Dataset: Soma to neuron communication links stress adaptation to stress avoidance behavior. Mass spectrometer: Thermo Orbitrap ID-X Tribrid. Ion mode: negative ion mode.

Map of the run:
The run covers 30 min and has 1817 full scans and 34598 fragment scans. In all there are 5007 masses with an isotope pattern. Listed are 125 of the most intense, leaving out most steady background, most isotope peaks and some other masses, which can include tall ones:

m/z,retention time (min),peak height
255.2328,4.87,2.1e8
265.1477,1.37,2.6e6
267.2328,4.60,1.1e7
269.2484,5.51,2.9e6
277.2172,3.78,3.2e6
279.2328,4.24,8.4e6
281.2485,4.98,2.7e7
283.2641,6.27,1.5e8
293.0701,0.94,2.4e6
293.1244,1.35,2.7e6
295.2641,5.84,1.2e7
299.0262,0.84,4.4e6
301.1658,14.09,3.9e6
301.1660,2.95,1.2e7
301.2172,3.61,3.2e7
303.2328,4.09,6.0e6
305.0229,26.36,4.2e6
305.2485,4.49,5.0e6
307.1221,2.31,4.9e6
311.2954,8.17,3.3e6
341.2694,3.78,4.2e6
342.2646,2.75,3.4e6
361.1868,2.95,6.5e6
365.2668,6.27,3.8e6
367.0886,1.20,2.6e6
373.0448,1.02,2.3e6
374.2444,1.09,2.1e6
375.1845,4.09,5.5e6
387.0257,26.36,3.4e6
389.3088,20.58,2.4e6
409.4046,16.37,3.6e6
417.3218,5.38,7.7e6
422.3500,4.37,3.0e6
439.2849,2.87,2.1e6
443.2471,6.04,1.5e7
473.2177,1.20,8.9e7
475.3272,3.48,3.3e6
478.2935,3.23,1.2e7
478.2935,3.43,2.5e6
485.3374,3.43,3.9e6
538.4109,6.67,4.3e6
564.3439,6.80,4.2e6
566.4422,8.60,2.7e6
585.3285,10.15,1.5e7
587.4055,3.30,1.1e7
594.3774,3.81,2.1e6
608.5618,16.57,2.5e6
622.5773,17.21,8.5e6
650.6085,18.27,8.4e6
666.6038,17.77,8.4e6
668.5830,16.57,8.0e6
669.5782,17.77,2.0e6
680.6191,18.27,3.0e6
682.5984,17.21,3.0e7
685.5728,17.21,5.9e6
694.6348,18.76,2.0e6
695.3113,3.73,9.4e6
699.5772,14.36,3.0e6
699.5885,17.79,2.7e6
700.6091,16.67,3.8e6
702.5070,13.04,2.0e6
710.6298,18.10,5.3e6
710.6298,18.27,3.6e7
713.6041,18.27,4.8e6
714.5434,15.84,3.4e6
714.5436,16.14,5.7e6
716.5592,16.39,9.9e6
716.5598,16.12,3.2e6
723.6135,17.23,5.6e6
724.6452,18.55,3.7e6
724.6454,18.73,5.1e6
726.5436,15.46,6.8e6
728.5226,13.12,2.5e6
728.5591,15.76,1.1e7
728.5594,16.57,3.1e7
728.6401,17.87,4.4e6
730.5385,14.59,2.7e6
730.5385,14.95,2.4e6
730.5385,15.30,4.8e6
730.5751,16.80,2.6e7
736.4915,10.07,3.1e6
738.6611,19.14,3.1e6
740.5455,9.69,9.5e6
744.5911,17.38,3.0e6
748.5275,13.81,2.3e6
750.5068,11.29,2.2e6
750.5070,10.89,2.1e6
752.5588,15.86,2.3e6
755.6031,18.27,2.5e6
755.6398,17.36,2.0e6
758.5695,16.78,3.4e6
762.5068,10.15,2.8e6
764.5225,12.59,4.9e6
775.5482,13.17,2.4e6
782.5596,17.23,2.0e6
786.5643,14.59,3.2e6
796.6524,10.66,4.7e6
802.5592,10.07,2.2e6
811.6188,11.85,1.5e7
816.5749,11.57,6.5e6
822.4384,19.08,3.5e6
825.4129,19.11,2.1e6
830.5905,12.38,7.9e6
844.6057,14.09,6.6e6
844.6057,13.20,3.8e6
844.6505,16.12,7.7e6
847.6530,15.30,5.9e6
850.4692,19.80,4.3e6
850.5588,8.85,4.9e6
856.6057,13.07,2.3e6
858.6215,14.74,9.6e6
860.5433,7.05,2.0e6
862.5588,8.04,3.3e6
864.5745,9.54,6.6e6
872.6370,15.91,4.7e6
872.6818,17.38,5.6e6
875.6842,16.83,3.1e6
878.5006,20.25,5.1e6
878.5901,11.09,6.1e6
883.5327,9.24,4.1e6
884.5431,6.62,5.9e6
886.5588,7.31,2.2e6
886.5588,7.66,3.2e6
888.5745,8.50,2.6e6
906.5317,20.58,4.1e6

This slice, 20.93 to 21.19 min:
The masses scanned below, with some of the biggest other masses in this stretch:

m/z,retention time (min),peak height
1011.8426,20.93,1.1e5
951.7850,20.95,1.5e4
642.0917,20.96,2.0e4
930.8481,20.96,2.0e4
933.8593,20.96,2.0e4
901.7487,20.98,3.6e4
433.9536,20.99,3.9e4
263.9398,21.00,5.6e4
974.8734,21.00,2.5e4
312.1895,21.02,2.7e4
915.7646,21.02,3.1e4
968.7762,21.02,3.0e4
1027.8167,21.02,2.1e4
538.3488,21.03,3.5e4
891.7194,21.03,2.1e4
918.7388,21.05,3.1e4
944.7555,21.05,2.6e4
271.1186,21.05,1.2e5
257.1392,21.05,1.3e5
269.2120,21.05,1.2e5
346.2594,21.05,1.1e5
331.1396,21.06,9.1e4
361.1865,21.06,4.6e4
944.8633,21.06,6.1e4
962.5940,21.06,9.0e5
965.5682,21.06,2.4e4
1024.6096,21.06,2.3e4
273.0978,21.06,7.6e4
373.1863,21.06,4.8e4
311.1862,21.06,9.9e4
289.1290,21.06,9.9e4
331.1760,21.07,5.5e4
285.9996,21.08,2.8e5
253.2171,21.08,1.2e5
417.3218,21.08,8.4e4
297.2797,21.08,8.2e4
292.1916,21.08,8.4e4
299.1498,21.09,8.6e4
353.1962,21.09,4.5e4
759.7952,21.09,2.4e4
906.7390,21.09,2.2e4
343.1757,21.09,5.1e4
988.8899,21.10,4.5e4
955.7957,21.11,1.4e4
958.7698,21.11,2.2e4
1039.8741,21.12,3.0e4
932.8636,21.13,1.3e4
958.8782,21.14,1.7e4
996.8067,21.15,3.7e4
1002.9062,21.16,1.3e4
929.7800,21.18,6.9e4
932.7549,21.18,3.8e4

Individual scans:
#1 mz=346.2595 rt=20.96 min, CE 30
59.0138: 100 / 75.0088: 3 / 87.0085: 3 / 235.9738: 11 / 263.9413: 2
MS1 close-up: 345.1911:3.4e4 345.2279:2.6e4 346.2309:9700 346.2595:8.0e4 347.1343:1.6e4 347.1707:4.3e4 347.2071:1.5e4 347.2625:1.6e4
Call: Composition C18H36NO5-; not identified further.
Ranked candidates for C16H33NO3 [M+CH3COO]-:
28% Lauryl diethanolamide, CCCCCCCCCCCC(=O)N(CCO)CCO
4% N-[2-(2-hydroxyethoxy)ethyl]dodecanamide, CCCCCCCCCCCC(=O)NCCOCCO
68% not listed

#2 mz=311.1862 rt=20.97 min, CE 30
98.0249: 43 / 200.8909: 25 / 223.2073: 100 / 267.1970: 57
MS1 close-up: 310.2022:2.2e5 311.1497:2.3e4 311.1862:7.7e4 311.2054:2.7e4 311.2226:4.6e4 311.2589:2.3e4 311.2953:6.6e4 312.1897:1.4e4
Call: Composition C17H27O5-; not identified further.

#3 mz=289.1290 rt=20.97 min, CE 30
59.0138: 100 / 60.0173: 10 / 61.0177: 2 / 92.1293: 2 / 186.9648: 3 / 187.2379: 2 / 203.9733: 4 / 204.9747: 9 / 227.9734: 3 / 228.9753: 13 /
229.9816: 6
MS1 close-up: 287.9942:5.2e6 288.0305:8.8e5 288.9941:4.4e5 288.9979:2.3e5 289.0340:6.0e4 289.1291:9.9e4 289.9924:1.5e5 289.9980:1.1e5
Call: Composition C13H21O7-; not identified further. Another ion of the same compound would help confirm this.

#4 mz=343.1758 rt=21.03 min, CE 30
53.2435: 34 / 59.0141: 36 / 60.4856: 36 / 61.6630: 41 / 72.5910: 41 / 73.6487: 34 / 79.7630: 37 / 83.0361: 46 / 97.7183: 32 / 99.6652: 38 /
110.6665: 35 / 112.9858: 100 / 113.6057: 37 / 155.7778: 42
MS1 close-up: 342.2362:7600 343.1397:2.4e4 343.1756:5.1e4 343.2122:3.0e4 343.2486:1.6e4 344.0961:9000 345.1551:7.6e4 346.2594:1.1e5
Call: Best ion formula, uncertain: C17H27O7-. Much of the strong signal is not assigned to this ion. The spectrum may be mixed.

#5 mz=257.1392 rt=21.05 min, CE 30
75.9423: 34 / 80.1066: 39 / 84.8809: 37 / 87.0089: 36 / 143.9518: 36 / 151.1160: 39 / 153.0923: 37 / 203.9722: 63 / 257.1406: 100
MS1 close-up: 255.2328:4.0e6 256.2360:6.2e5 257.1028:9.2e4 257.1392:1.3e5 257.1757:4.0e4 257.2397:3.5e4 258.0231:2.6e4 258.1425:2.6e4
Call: Composition C13H21O5-; not identified further. A better scan would help confirm this. The spectrum may be mixed.

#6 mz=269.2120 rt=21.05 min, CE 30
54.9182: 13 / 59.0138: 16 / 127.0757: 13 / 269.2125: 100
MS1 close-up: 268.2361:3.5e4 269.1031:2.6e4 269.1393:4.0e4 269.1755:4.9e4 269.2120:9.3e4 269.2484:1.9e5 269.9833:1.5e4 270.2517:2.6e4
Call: Assigned product ions: 127.0757 C7H11O2-, 59.0138 C2H3O2-. Composition C16H29O3-; not identified further.

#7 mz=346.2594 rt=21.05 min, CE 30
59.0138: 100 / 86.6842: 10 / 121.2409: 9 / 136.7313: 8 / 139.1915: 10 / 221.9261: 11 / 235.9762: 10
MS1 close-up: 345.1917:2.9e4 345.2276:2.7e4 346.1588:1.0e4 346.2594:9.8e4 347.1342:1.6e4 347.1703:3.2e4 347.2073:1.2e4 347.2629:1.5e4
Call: Composition C18H36NO5-; not identified further.

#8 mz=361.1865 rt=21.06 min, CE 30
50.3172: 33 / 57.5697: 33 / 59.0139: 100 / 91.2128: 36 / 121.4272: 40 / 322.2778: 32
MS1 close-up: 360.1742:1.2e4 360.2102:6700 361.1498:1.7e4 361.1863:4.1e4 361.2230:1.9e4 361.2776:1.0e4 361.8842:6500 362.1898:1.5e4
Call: Composition C17H29O8-; not identified further. A better scan would help confirm this. Much of the strong signal is not assigned to this ion. The spectrum may be mixed.

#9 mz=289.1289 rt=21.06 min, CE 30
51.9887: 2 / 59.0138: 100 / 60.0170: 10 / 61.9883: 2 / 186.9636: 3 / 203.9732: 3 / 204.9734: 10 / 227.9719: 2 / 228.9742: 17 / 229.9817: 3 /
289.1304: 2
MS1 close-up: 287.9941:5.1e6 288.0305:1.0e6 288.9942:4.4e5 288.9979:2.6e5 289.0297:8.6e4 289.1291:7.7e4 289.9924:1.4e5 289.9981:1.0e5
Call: Composition C13H21O7-; not identified further. Another ion of the same compound would help confirm this.

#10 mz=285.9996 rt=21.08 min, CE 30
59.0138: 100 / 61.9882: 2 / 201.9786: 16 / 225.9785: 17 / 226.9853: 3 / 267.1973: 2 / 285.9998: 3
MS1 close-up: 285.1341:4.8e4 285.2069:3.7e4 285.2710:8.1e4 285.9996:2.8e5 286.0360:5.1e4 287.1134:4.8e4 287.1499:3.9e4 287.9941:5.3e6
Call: Losses from the precursor: C2H4O2 to 225.9785. Tentative formulas, best first: C6H10ClN3O6P- 0.25; C7H10Cl2N3O5- 0.22; C5H10N3O7P2- 0.19. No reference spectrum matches.

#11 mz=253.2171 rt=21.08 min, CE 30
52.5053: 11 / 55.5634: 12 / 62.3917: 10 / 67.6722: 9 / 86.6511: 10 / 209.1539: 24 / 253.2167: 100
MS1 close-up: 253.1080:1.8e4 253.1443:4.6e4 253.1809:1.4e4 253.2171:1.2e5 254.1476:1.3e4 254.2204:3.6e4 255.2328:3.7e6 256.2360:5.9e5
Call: Composition C16H29O2-; not identified further. A better scan would help confirm this.

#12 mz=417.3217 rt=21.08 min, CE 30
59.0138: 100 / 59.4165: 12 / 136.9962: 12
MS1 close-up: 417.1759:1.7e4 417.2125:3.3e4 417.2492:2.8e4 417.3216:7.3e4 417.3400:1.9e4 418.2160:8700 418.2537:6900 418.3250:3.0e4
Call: Composition C23H45O6-; not identified further. A better scan would help confirm this. The spectrum may be mixed.

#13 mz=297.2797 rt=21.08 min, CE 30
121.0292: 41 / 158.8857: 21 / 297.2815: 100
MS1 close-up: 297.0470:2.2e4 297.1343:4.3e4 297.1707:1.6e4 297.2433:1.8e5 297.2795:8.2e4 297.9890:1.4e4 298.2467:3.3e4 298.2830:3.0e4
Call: Best ion formula, uncertain: C19H37O2-. A better scan would help confirm this. The spectrum may be mixed.

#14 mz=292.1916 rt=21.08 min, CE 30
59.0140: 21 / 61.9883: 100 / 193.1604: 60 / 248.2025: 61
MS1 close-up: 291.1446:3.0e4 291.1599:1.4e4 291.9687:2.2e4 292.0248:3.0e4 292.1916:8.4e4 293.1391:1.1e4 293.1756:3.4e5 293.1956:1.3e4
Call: Losses from the precursor: CO2 to 248.2025. Composition C17H26NO3-; not identified further. A better scan would help confirm this. The spectrum may be mixed.

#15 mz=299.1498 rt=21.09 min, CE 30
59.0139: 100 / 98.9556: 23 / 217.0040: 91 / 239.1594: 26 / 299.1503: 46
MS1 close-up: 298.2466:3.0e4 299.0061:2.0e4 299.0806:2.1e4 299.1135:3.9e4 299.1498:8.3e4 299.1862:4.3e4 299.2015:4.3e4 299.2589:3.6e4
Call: Composition C15H23O6-; not identified further. A better scan would help confirm this. The spectrum may be mixed.

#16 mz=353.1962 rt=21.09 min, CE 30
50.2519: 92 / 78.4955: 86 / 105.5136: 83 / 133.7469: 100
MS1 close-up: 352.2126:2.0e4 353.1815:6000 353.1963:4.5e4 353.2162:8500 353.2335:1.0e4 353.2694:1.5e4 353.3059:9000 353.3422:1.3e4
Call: Best ion formula, uncertain: C19H29O6-. A better scan would help confirm this. Much of the strong signal is not assigned to this ion. The spectrum may be mixed.

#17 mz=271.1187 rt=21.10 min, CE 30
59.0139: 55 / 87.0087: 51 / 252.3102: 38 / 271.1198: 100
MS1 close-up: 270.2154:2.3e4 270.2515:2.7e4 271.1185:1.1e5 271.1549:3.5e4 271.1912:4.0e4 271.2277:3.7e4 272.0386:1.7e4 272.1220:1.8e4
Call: Composition C13H19O6-; not identified further. A better scan would help confirm this. The spectrum may be mixed.

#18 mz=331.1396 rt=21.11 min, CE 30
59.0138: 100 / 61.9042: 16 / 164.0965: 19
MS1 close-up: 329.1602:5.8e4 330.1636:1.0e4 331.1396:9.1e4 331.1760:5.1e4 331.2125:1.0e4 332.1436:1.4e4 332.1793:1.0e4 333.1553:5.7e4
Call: Best ion formula, uncertain: C15H23O8-.

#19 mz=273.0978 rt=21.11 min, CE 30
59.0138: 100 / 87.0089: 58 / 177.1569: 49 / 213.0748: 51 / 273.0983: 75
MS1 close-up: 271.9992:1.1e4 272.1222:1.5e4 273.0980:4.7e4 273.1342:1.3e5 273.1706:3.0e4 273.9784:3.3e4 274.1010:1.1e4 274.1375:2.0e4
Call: Best ion formula, uncertain: C12H17O7-. The spectrum may be mixed.

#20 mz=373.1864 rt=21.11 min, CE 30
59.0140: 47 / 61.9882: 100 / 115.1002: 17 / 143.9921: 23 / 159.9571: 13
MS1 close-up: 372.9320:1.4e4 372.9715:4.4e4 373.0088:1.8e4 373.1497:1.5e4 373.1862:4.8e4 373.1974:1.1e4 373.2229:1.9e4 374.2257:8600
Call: Best ion formula, uncertain: C18H29O8-. A better scan would help confirm this. Much of the strong signal is not assigned to this ion. The spectrum may be mixed.

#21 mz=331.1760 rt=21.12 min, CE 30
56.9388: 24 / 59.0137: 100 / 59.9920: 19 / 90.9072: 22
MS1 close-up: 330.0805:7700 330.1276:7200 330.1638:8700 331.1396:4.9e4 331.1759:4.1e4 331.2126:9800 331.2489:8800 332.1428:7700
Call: Best ion formula, uncertain: C16H27O7-. The spectrum may be mixed.

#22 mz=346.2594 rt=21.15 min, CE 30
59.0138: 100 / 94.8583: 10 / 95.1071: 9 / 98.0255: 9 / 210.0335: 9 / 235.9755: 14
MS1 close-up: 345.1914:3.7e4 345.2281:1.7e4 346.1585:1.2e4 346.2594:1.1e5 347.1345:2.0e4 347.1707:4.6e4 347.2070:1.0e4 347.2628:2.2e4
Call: Composition C18H36NO5-; not identified further.

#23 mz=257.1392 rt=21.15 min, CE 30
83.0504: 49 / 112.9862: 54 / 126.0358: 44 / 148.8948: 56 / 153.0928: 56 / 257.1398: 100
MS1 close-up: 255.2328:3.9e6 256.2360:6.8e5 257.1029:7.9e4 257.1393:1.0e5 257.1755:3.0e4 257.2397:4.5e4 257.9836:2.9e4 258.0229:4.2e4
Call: Composition C13H21O5-; not identified further. A better scan would help confirm this. The spectrum may be mixed.

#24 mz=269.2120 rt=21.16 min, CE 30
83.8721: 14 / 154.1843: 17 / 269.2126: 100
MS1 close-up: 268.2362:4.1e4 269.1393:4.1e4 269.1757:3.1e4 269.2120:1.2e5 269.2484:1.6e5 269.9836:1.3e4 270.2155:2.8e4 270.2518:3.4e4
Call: Composition C16H29O3-; not identified further. A better scan would help confirm this. The spectrum may be mixed.

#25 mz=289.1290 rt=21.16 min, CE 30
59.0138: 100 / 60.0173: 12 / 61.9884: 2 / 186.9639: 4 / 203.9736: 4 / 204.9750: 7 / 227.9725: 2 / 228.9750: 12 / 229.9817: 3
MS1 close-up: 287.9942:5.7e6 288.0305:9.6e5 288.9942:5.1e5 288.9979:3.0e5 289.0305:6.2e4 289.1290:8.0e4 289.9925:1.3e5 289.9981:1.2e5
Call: Composition C13H21O7-; not identified further. Another ion of the same compound would help confirm this.

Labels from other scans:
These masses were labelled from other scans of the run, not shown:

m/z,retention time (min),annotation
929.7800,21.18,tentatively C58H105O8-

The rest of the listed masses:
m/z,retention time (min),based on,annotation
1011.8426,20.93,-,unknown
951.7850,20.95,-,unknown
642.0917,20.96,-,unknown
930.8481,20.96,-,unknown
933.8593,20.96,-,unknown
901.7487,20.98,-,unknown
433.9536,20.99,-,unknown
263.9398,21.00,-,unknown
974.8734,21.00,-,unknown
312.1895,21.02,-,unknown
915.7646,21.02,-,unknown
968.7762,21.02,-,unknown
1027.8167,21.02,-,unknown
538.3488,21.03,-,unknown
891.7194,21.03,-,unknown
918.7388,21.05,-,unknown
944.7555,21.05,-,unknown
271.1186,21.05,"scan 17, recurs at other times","probably C13H19O6- (the spectrum may be mixed) (perhaps background, or a peak's tail)"
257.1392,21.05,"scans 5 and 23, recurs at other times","probably C13H21O5- (the spectrum may be mixed) (perhaps background, or a peak's tail)"
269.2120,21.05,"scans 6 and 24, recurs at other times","C16H29O3- (perhaps background, or a peak's tail)"
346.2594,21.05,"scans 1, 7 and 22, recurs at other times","C18H36NO5- (perhaps background, or a peak's tail)"
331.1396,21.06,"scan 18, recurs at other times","tentatively C15H23O8- (perhaps background, or a peak's tail)"
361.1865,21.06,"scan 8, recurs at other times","probably C17H29O8- (the spectrum may be mixed) (perhaps background, or a peak's tail)"
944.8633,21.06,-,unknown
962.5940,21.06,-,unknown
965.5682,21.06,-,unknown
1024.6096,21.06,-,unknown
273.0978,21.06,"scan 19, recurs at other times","tentatively C12H17O7- (the spectrum may be mixed) (perhaps background, or a peak's tail)"
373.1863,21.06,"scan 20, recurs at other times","tentatively C18H29O8- (the spectrum may be mixed) (perhaps background, or a peak's tail)"
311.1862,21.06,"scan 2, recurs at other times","C17H27O5- (perhaps background, or a peak's tail)"
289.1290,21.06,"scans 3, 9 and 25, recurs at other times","probably C13H21O7- (perhaps background, or a peak's tail)"
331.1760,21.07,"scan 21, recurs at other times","tentatively C16H27O7- (the spectrum may be mixed) (perhaps background, or a peak's tail)"
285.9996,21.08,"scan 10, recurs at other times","unknown (perhaps background, or a peak's tail)"
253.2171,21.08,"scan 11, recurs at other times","probably C16H29O2- (perhaps background, or a peak's tail)"
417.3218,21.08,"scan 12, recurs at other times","probably C23H45O6- (the spectrum may be mixed) (perhaps background, or a peak's tail)"
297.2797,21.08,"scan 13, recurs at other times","tentatively C19H37O2- (the spectrum may be mixed) (perhaps background, or a peak's tail)"
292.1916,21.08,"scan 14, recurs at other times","probably C17H26NO3- (the spectrum may be mixed) (perhaps background, or a peak's tail)"
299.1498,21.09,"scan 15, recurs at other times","probably C15H23O6- (the spectrum may be mixed) (perhaps background, or a peak's tail)"
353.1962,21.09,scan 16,tentatively C19H29O6- (the spectrum may be mixed)
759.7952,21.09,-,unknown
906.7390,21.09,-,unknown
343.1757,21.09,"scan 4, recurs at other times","tentatively C17H27O7- (the spectrum may be mixed) (perhaps background, or a peak's tail)"
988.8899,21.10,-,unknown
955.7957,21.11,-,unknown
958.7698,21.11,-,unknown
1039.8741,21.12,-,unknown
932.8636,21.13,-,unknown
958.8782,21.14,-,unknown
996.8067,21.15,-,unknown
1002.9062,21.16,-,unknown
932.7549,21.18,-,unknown